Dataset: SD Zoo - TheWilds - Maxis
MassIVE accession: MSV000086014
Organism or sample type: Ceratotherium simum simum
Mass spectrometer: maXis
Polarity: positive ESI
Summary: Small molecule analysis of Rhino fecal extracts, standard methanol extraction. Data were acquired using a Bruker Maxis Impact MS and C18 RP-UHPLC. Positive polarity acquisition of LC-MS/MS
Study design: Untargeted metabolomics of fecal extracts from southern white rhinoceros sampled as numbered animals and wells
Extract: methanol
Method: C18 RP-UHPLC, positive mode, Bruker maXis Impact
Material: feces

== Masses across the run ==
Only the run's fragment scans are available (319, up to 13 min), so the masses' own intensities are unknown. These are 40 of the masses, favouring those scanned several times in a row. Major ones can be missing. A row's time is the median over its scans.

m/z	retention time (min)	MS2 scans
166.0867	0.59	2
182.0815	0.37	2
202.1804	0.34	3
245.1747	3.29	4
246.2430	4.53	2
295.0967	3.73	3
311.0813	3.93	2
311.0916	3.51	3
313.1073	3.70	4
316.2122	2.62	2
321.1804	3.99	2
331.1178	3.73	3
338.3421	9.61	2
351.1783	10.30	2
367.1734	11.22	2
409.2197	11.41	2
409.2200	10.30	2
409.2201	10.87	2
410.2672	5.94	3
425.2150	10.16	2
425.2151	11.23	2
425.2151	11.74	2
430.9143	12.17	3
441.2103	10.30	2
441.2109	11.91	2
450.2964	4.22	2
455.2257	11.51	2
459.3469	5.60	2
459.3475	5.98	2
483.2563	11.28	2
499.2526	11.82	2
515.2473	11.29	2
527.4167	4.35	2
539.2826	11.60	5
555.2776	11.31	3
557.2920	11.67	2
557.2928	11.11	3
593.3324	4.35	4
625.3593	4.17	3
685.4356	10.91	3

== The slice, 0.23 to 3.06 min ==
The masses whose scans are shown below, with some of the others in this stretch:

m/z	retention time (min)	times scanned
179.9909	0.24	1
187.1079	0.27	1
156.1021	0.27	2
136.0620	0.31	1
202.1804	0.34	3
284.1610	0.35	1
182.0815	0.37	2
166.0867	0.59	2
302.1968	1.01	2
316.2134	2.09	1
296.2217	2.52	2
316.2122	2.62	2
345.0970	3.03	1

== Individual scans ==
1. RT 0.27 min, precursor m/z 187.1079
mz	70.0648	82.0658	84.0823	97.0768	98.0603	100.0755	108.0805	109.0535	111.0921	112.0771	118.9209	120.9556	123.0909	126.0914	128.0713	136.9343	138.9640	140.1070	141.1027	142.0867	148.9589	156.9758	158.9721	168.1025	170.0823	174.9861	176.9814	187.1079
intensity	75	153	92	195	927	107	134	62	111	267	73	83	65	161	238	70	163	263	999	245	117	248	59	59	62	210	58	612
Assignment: Ion formula C8H15N2O3+; adduct and structure open.
Annotated peaks: 70.0648 C4H8N+ | 82.0658 C5H8N+ | 97.0768 C5H9N2+ (C3H6O3 lost) | 98.0603 C5H8NO+ (C3H7NO2 lost) | 100.0755 C5H10NO+ (C3H5NO2 lost) | 108.0805 C7H10N+ (CH5NO3 lost) | 111.0921 C6H11N2+ (C2H4O3 lost) | 112.0771 C6H10NO+ (C2H5NO2 lost) | 123.0909 C7H11N2+ (CH2O2 + H2O lost) | 126.0914 C7H12NO+ (CH3NO2 lost) | 128.0713 C6H10NO2+ (C2H5NO lost) | 141.1027 C7H13N2O+ (CH2O2 lost) | 142.0867 C7H12NO2+ (CH3NO lost) | 170.0823 C8H12NO3+ (NH3 lost) | 187.1079 C8H15N2O3+ precursor

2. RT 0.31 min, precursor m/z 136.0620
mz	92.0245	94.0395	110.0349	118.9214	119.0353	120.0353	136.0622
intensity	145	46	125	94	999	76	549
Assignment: Ion formula C5H6N5+; adduct and structure open. Likely class: Imidazopyrimidines.
Annotated peaks: 92.0245 C4H2N3+ (CH4N2 lost) | 94.0395 C4H4N3+ (CH2N2 lost) | 119.0353 C5H3N4+ (NH3 lost) | 136.0622 C5H6N5+ precursor

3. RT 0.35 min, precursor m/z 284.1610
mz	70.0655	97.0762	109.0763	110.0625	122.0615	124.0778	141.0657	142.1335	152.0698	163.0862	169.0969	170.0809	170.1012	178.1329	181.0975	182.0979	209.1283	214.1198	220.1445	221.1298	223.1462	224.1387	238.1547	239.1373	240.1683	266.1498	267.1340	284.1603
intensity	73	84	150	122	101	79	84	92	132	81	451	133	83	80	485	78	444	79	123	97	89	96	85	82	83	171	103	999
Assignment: Ion C13H22N3O4+, likely [M+H]+ of C13H21N3O4; structure open.
Annotated peaks: 70.0655 C4H8N+ | 97.0762 C5H9N2+ | 109.0763 C6H9N2+ | 141.0657 C6H9N2O2+ | 142.1335 C7H16N3+ | 163.0862 C9H11N2O+ | 169.0969 C8H13N2O2+ | 170.0809 C8H12NO3+ | 181.0975 C9H13N2O2+ | 209.1283 C11H17N2O2+ (C2H5NO2 lost) | 214.1198 C9H16N3O3+ (C4H6O lost) | 220.1445 C12H18N3O+ (CH2O2 + H2O lost) | 221.1298 C12H17N2O2+ (CH5NO2 lost) | 223.1462 C12H19N2O2+ (CH3NO2 lost) | 224.1387 C11H18N3O2+ (C2H4O2 lost) | 238.1547 C12H20N3O2+ (CH2O2 lost) | 266.1498 C13H20N3O3+ (H2O lost) | 267.1340 C13H19N2O4+ (NH3 lost) | 284.1603 C13H22N3O4+ precursor

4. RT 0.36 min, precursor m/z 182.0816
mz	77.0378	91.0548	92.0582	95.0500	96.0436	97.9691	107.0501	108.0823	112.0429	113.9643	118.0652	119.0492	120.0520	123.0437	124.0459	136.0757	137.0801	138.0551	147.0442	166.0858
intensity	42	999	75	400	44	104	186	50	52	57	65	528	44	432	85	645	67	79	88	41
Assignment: Formula C9H11NO3, ion [M+H]+. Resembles Tyrosine (NC(Cc1ccc(O)cc1)C(=O)O) but not peak for peak; possibly an isomer. (Carboxylic acids and derivatives).
Annotated peaks: 77.0378 C6H5+ | 91.0548 C7H7+ (C2H5NO3 lost) | 95.0500 C6H7O+ (C3H5NO2 lost) | 107.0501 C7H7O+ (C2H5NO2 lost) | 118.0652 C8H8N+ (CH2O2 + H2O lost) | 119.0492 C8H7O+ (CH5NO2 lost) | 136.0757 C8H10NO+ (CH2O2 lost) | 147.0442 C9H7O2+ (H2O + NH3 lost)

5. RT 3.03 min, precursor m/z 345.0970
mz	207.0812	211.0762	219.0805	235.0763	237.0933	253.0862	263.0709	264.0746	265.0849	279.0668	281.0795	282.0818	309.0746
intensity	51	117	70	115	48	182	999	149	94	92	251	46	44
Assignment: Ion C18H17O7+, likely [M+H]+ of C18H16O7; structure open.
Annotated peaks: 207.0812 C15H11O+ | 211.0762 C14H11O2+ | 219.0805 C16H11O+ | 235.0763 C16H11O2+ | 253.0862 C16H13O3+ (C2H4O4 lost) | 263.0709 C17H11O3+ | 265.0849 C17H13O3+ (CH4O4 lost) | 279.0668 C17H11O4+ | 281.0795 C17H13O4+ (CH2O2 + H2O lost) | 309.0746 C18H13O5+ (2 H2O lost)

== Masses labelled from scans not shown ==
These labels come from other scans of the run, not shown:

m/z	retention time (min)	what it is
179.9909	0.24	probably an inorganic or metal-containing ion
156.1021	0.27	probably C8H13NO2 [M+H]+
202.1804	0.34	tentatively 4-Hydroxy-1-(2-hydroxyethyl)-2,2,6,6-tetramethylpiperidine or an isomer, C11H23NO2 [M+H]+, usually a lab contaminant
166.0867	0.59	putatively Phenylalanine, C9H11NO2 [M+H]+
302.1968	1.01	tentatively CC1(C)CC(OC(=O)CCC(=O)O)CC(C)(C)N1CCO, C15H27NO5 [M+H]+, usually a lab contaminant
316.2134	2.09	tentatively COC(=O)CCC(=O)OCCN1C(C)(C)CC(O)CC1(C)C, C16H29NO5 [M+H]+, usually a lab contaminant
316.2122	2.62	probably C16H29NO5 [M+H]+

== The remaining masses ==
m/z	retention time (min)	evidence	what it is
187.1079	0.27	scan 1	C8H15N2O3+
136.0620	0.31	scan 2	C5H6N5+
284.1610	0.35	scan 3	probably C13H21N3O4 [M+H]+
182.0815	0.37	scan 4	tentatively Tyrosine or an isomer, C9H11NO3 [M+H]+
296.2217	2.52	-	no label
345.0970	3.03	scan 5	probably C18H16O7 [M+H]+